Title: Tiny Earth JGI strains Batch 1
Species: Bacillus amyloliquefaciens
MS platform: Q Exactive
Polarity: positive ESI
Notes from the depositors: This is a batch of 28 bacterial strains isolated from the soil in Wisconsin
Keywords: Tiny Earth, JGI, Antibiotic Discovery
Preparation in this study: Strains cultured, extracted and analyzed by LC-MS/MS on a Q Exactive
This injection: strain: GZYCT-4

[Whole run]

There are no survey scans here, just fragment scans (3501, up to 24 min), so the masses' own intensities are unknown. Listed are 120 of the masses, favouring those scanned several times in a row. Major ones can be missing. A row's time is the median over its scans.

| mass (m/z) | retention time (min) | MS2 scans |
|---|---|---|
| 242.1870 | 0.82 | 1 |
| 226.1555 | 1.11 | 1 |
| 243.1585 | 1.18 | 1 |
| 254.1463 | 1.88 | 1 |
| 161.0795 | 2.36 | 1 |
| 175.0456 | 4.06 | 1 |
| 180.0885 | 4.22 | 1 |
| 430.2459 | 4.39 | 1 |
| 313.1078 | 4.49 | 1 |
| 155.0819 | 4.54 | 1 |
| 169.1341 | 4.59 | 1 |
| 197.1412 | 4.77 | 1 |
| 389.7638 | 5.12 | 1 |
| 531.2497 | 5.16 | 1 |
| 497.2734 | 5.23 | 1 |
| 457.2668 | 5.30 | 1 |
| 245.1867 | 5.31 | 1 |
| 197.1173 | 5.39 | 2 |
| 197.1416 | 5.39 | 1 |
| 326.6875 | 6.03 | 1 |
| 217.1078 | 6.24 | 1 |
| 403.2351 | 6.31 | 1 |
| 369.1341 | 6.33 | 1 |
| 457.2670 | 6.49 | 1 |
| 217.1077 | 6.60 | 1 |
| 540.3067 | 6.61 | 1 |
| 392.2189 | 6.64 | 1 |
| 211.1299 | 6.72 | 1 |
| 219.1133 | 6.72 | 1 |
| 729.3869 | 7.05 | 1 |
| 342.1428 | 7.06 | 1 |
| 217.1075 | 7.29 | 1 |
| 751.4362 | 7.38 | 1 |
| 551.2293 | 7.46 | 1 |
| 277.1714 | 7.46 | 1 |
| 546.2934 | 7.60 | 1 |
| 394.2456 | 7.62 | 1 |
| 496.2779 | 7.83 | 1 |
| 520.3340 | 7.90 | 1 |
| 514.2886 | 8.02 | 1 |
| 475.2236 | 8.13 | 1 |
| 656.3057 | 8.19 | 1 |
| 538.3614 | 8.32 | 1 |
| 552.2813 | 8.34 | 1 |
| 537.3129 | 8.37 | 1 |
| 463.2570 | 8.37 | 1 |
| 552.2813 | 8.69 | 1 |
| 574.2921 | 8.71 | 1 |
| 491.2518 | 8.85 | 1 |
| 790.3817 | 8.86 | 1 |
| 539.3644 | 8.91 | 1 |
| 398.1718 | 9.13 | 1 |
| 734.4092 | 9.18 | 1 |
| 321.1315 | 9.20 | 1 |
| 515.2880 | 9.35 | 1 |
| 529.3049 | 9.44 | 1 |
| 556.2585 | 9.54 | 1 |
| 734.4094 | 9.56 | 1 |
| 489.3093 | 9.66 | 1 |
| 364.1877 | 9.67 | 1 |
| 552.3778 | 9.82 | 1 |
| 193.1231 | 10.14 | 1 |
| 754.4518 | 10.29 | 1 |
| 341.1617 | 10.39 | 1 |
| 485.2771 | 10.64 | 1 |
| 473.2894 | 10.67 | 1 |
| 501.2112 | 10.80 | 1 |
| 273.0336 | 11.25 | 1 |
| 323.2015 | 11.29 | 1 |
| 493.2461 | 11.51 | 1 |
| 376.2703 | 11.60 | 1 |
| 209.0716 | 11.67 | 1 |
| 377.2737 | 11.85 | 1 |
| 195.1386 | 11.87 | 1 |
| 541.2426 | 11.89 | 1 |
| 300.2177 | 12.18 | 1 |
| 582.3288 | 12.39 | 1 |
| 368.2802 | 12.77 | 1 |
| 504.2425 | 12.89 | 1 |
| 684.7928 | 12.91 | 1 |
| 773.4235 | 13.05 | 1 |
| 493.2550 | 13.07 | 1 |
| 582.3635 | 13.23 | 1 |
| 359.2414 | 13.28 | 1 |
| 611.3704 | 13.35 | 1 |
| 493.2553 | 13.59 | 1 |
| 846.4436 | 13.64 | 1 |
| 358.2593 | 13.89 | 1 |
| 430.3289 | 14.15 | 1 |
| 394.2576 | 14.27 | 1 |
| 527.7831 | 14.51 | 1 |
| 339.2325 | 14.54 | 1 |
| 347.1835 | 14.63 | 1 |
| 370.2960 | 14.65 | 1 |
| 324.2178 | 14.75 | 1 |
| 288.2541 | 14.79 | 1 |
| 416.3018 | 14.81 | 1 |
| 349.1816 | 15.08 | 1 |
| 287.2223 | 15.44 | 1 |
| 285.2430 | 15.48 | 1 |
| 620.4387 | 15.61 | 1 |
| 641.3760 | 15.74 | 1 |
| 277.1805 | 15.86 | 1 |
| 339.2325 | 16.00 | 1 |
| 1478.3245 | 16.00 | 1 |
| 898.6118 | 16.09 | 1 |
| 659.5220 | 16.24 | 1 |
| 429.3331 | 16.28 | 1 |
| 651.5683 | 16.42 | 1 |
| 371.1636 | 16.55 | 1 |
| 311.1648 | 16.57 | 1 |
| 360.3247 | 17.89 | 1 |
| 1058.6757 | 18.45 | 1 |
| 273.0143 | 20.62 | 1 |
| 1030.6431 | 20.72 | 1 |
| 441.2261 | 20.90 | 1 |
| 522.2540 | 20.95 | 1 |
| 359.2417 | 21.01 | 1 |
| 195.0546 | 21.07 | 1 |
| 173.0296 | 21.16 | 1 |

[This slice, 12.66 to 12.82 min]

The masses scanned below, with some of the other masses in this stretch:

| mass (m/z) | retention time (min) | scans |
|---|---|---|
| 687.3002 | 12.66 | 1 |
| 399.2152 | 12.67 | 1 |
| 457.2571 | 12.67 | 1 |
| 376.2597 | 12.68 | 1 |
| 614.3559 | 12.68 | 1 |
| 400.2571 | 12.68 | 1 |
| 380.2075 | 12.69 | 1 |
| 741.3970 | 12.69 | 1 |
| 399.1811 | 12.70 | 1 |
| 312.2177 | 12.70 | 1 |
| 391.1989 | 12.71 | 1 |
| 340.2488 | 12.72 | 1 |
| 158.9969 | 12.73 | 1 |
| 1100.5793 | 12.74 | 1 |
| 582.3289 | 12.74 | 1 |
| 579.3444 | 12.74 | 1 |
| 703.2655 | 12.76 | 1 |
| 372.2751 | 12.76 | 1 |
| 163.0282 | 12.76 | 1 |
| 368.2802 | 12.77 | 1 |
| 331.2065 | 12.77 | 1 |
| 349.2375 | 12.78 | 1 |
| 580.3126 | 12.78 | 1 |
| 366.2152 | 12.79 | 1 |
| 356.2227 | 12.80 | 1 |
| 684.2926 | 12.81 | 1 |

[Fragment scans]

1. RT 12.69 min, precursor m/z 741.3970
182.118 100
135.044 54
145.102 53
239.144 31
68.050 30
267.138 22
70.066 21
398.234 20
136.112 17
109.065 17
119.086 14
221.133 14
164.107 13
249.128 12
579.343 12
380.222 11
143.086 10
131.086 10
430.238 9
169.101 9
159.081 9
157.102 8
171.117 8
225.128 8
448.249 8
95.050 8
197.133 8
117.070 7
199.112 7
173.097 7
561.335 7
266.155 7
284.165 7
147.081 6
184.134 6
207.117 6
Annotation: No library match. Candidate ion formulas, none certain: C32H61N4O13S+ 0.14; C40H57N2O11+ 0.11. Low-mass fragments fit 171.117 C13H15+, 169.101 C13H13+, 164.107 C10H14NO+, 159.081 C11H11O+, 157.102 C12H13+, 145.102 C11H13+, 143.086 C11H11+, 136.112 C9H14N+, 131.086 C10H11+, 119.086 C9H11+, 117.070 C9H9+, 109.065 C7H9O+, 95.050 C6H7O+.

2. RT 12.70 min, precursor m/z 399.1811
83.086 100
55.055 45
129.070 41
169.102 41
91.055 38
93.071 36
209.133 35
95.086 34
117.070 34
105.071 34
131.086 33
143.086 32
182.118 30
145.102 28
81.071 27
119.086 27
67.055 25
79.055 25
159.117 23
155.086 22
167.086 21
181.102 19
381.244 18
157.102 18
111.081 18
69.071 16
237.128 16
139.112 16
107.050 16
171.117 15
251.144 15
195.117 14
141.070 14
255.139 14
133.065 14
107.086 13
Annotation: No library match. No formula scored well. Mass differences fit C6H10O5 to 237.128. Low-mass fragments fit 171.117 C13H15+, 169.102 C13H13+, 159.117 C12H15+, 157.102 C12H13+, 155.086 C12H11+, 145.102 C11H13+, 143.086 C11H11+, 141.070 C11H9+, 139.112 C9H15O+, 131.086 C10H11+, 129.070 C10H9+, 119.086 C9H11+, 117.070 C9H9+, 111.081 C7H11O+, 107.086 C8H11+, 107.050 C7H7O+, 105.071 C8H9+, 95.086 C7H11+, 93.071 C7H9+, 91.055 C7H7+, 83.086 C6H11+, 81.071 C6H9+, 79.055 C6H7+.

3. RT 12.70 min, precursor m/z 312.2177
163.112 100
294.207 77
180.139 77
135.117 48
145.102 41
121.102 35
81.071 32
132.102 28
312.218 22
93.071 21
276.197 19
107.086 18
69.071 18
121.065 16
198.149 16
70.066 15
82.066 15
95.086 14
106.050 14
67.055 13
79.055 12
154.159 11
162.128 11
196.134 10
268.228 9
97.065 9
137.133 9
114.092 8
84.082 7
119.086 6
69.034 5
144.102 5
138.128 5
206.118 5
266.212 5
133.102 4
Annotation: The ion is C17H30NO4+. Estimated probability 0.99.
Peaks: 312.218 C17H30NO4+ (precursor) | 294.207 C17H28NO3+ | 276.197 C17H26NO2+ | 268.228 C16H30NO2+ | 266.212 C16H28NO2+ | 198.149 C11H20NO2+ | 196.134 C11H18NO2+ | 180.139 C11H18NO+ | 163.112 C11H15O+ | 162.128 C11H16N+ | 154.159 C10H20N+ | 145.102 C11H13+ | 144.102 C7H14NO2+ | 138.128 C9H16N+ | 137.133 C10H17+ | 135.117 C10H15+ | 133.102 C10H13+ | 132.102 C6H14NO2+ | 121.102 C9H13+ | 121.065 C8H9O+ | 119.086 C9H11+ | 114.092 C6H12NO+ | 107.086 C8H11+ | 106.050 C3H8NO3+ | 97.065 C6H9O+ | 95.086 C7H11+ | 93.071 C7H9+ | 84.082 C5H10N+ | 82.066 C5H8N+ | 81.071 C6H9+ | 79.055 C6H7+ | 70.066 C4H8N+ | 69.071 C5H9+ | 69.034 C4H5O+ | 67.055 C5H7+

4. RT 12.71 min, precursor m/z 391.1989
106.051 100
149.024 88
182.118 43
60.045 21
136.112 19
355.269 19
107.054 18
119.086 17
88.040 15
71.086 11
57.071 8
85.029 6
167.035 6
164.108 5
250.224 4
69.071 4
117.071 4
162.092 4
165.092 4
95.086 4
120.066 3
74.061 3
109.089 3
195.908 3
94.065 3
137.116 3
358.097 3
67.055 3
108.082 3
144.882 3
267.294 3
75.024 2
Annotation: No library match. Candidate ion formulas, none certain: C19H27N4O5+ 0.15. Low-mass fragments fit 164.108 C10H14NO+, 136.112 C9H14N+, 119.086 C9H11+, 106.051 C3H8NO3+, 88.040 C3H6NO2+, 85.029 C4H5O2+.

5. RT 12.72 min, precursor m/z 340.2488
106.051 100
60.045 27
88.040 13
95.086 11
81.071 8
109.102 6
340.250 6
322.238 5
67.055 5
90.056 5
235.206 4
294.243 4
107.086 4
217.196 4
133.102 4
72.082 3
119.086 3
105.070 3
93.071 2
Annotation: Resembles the [M+H]+ spectrum of FA 15:1 amide of serine (m/z 328.2482); the precursor differs by +C. So [M+H]+ of C19H33NO4. The link is tentative.
Peaks: 340.250 C19H34NO4+ (precursor) | 133.102 C10H13+ | 119.086 C9H11+ | 109.102 C8H13+ | 107.086 C8H11+ | 106.051 C3H8NO3+ | 105.070 C8H9+ | 95.086 C7H11+ | 93.071 C7H9+ | 88.040 C3H6NO2+ | 81.071 C6H9+ | 67.055 C5H7+ | 60.045 C2H6NO+

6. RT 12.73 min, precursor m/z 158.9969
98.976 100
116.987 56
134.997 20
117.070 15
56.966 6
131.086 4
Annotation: Reads as inorganic or metal-containing ion. Estimated probability 0.80.

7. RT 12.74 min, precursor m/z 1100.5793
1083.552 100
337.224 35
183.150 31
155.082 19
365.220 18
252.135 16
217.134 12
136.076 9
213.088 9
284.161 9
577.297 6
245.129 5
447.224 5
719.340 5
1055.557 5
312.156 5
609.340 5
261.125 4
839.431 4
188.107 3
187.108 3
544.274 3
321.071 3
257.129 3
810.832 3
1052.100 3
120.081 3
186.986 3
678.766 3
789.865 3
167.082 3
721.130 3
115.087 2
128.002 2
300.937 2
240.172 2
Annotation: The ion is C55H78N11O13+. Estimated probability 0.96. Likely class: Carboxylic acids and derivatives. This scan alone may not settle the call.
Peaks: 1055.557 C54H75N10O12+ | 365.220 C18H29N4O4+ | 312.156 C14H22N3O5+ | 284.161 C13H22N3O4+ | 252.135 C12H18N3O3+ | 245.129 C14H17N2O2+ | 217.134 C13H17N2O+ | 213.088 C9H13N2O4+ | 183.150 C10H19N2O+ | 155.082 C7H11N2O2+ | 136.076 C8H10NO+

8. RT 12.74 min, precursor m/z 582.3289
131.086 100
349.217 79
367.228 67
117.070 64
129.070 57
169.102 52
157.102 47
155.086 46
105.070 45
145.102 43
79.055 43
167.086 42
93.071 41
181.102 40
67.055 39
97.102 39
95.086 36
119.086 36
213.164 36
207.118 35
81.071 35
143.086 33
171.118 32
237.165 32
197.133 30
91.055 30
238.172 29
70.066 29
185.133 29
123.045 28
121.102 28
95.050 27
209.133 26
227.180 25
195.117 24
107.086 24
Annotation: Best ion formula, uncertain: C30H48NO10+. Estimated probability 0.83.
Peaks: 238.172 C18H22+• | 237.165 C18H21+ | 227.180 C17H23+ | 213.164 C16H21+ | 209.133 C16H17+ | 207.118 C16H15+ | 197.133 C15H17+ | 195.117 C15H15+ | 185.133 C14H17+ | 181.102 C14H13+ | 171.118 C13H15+ | 169.102 C13H13+ | 167.086 C13H11+ | 157.102 C12H13+ | 155.086 C12H11+ | 145.102 C11H13+ | 143.086 C11H11+ | 131.086 C10H11+ | 129.070 C10H9+ | 123.045 C7H7O2+ | 121.102 C9H13+ | 119.086 C9H11+ | 117.070 C9H9+ | 107.086 C8H11+ | 105.070 C8H9+ | 97.102 C7H13+ | 95.086 C7H11+ | 95.050 C6H7O+ | 93.071 C7H9+ | 91.055 C7H7+ | 81.071 C6H9+ | 79.055 C6H7+ | 67.055 C5H7+

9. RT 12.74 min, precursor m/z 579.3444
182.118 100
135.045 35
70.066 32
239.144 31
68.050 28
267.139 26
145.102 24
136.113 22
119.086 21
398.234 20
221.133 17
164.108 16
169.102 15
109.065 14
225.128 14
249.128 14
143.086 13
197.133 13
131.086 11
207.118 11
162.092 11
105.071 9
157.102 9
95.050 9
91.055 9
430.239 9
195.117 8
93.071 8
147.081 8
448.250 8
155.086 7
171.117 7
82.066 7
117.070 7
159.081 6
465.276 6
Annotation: Best ion formula, uncertain: C34H47N2O6+. Estimated probability 0.81.
Peaks: 465.276 C28H37N2O4+ | 448.250 C28H34NO4+ | 430.239 C28H32NO3+ | 398.234 C24H32NO4+ | 267.139 C18H19O2+ | 249.128 C18H17O+ | 239.144 C17H19O+ | 225.128 C16H17O+ | 221.133 C17H17+ | 207.118 C16H15+ | 197.133 C15H17+ | 195.117 C15H15+ | 182.118 C10H16NO2+ | 171.117 C13H15+ | 169.102 C13H13+ | 164.108 C10H14NO+ | 162.092 C10H12NO+ | 159.081 C11H11O+ | 157.102 C12H13+ | 155.086 C12H11+ | 147.081 C10H11O+ | 145.102 C11H13+ | 143.086 C11H11+ | 136.113 C9H14N+ | 135.045 C8H7O2+ | 131.086 C10H11+ | 119.086 C9H11+ | 117.070 C9H9+ | 109.065 C7H9O+ | 105.071 C8H9+ | 95.050 C6H7O+ | 93.071 C7H9+ | 91.055 C7H7+ | 82.066 C5H8N+ | 70.066 C4H8N+ | 68.050 C4H6N+

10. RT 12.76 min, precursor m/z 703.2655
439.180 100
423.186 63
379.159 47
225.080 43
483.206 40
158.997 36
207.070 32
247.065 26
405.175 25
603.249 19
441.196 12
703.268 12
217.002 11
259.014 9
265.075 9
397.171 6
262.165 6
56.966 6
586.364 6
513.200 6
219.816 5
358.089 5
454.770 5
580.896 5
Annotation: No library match. No formula scored well. Mass differences fit C12H20O10 to 379.159.

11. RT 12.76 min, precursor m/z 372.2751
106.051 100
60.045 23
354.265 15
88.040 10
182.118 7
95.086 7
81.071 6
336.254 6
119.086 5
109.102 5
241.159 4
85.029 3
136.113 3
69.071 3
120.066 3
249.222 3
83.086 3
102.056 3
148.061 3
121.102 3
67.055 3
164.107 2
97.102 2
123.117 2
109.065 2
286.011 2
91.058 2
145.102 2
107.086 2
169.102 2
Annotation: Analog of 3-hydroxyhexadecanoyl serine (CCCCCCCCCCCCCC(O)CC(=O)NC(CO)C(=O)O); mass difference +12.0000, +C. Ion C20H38NO5+, neutral C20H37NO5. The scaffold is a hypothesis.
Peaks: 354.265 C20H36NO4+ | 336.254 C20H34NO3+ | 249.222 C17H29O+ | 123.117 C9H15+ | 121.102 C9H13+ | 119.086 C9H11+ | 109.102 C8H13+ | 109.065 C7H9O+ | 107.086 C8H11+ | 106.051 C3H8NO3+ | 97.102 C7H13+ | 95.086 C7H11+ | 88.040 C3H6NO2+ | 83.086 C6H11+ | 81.071 C6H9+ | 69.071 C5H9+ | 67.055 C5H7+ | 60.045 C2H6NO+

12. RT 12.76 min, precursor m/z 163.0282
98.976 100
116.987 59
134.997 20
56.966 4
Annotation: Reads as inorganic or metal-containing ion. Estimated probability 0.80.

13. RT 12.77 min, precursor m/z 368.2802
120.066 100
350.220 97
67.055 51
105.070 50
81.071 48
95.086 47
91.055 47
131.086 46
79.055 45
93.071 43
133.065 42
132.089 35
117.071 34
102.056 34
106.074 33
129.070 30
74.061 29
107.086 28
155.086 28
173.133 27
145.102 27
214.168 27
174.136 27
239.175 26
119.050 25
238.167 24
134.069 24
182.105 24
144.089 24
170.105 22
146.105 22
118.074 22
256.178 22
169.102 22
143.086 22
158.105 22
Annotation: Best ion formula, uncertain: C21H38NO4+. Estimated probability 0.78.
Peaks: 173.133 C13H17+ | 169.102 C13H13+ | 155.086 C12H11+ | 145.102 C11H13+ | 143.086 C11H11+ | 133.065 C9H9O+ | 131.086 C10H11+ | 129.070 C10H9+ | 120.066 C4H10NO3+ | 119.050 C8H7O+ | 117.071 C9H9+ | 107.086 C8H11+ | 105.070 C8H9+ | 102.056 C4H8NO2+ | 95.086 C7H11+ | 93.071 C7H9+ | 91.055 C7H7+ | 81.071 C6H9+ | 79.055 C6H7+ | 74.061 C3H8NO+ | 67.055 C5H7+

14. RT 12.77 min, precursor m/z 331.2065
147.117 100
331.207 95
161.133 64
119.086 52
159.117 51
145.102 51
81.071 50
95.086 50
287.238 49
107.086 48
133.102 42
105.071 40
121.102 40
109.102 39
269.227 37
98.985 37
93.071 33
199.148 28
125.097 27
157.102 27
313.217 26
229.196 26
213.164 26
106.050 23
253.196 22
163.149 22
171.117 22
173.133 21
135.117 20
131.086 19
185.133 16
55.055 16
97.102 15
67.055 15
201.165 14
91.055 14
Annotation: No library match. Candidate ion formulas, none certain: C24H27O+ 0.81. Under C24H27O+: assigned ions: 213.164 C16H21+, 201.165 C15H21+, 199.148 C15H19+, 185.133 C14H17+, 173.133 C13H17+, 171.117 C13H15+, 163.149 C12H19+, 161.133 C12H17+, 159.117 C12H15+, 157.102 C12H13+, 147.117 C11H15+, 145.102 C11H13+, 135.117 C10H15+, 133.102 C10H13+, 131.086 C10H11+, 125.097 C8H13O+, 121.102 C9H13+, 119.086 C9H11+, 109.102 C8H13+, 107.086 C8H11+, 105.071 C8H9+, 97.102 C7H13+, 95.086 C7H11+, 93.071 C7H9+, 91.055 C7H7+, 81.071 C6H9+, 67.055 C5H7+, 55.055 C4H7+.

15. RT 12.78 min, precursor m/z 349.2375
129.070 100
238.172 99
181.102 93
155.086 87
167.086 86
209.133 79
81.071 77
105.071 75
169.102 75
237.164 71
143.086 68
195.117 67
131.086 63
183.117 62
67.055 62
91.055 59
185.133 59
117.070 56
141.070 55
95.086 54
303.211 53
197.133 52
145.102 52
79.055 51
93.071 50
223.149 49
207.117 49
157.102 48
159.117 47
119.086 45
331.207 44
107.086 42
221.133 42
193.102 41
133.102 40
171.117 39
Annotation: The ion is C21H33O4+. Estimated probability 0.97.
Peaks: 238.172 C18H22+• | 237.164 C18H21+ | 185.133 C14H17+ | 183.117 C14H15+ | 181.102 C14H13+ | 171.117 C13H15+ | 169.102 C13H13+ | 167.086 C13H11+ | 159.117 C12H15+ | 157.102 C12H13+ | 155.086 C12H11+ | 145.102 C11H13+ | 143.086 C11H11+ | 141.070 C11H9+ | 133.102 C10H13+ | 131.086 C10H11+ | 129.070 C10H9+ | 119.086 C9H11+ | 117.070 C9H9+ | 107.086 C8H11+ | 105.071 C8H9+ | 95.086 C7H11+ | 93.071 C7H9+ | 91.055 C7H7+ | 81.071 C6H9+ | 79.055 C6H7+ | 67.055 C5H7+

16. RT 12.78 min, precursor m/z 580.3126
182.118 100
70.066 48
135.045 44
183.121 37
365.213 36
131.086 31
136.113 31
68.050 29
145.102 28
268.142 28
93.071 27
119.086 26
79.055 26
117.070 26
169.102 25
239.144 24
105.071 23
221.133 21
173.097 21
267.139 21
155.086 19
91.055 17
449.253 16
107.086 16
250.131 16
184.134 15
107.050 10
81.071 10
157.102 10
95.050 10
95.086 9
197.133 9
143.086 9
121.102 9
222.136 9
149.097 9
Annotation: Best ion formula, uncertain: C30H46NO10+. Estimated probability 0.59.
Peaks: 267.139 C18H19O2+ | 239.144 C17H19O+ | 221.133 C17H17+ | 197.133 C15H17+ | 184.134 C10H18NO2+ | 182.118 C10H16NO2+ | 173.097 C12H13O+ | 169.102 C13H13+ | 157.102 C12H13+ | 155.086 C12H11+ | 149.097 C10H13O+ | 145.102 C11H13+ | 143.086 C11H11+ | 136.113 C9H14N+ | 135.045 C8H7O2+ | 131.086 C10H11+ | 121.102 C9H13+ | 119.086 C9H11+ | 117.070 C9H9+ | 107.086 C8H11+ | 107.050 C7H7O+ | 105.071 C8H9+ | 95.086 C7H11+ | 95.050 C6H7O+ | 93.071 C7H9+ | 91.055 C7H7+ | 81.071 C6H9+ | 79.055 C6H7+ | 70.066 C4H8N+ | 68.050 C4H6N+

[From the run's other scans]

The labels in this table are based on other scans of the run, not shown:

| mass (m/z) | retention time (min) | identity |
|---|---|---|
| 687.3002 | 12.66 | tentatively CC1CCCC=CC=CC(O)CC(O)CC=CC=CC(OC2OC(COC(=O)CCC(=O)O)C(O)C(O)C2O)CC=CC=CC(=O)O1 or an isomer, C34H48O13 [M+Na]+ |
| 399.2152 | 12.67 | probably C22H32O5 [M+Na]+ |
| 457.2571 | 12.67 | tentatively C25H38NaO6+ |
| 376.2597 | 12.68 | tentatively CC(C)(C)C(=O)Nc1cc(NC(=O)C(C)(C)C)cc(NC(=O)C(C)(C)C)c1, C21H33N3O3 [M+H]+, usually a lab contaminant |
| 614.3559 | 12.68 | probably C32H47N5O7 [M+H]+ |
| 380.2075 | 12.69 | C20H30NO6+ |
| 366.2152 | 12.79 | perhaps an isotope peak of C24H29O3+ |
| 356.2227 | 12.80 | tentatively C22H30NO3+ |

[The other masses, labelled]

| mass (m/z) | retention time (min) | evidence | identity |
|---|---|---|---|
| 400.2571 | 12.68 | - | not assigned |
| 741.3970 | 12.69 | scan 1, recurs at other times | not assigned (perhaps background, or a peak's tail) |
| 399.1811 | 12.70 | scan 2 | not assigned |
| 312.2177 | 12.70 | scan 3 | C17H30NO4+ |
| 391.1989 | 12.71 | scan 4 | not assigned |
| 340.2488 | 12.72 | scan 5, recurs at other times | probably C19H33NO4 [M+H]+ (perhaps background, or a peak's tail) |
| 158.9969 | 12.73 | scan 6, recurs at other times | probably an inorganic or metal-containing ion (perhaps background, or a peak's tail) |
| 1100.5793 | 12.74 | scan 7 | probably C55H78N11O13+ |
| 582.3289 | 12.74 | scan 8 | tentatively C30H48NO10+ |
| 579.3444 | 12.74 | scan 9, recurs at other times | tentatively C34H47N2O6+ (perhaps background, or a peak's tail) |
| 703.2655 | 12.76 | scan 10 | not assigned |
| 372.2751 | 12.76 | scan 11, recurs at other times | C20H38NO5+ (perhaps background, or a peak's tail) |
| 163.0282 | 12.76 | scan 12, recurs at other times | probably an inorganic or metal-containing ion (perhaps background, or a peak's tail) |
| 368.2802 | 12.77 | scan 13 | tentatively C21H38NO4+ |
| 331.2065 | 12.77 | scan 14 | not assigned |
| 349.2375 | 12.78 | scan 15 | C21H33O4+ |
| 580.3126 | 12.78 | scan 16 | tentatively C30H46NO10+ |
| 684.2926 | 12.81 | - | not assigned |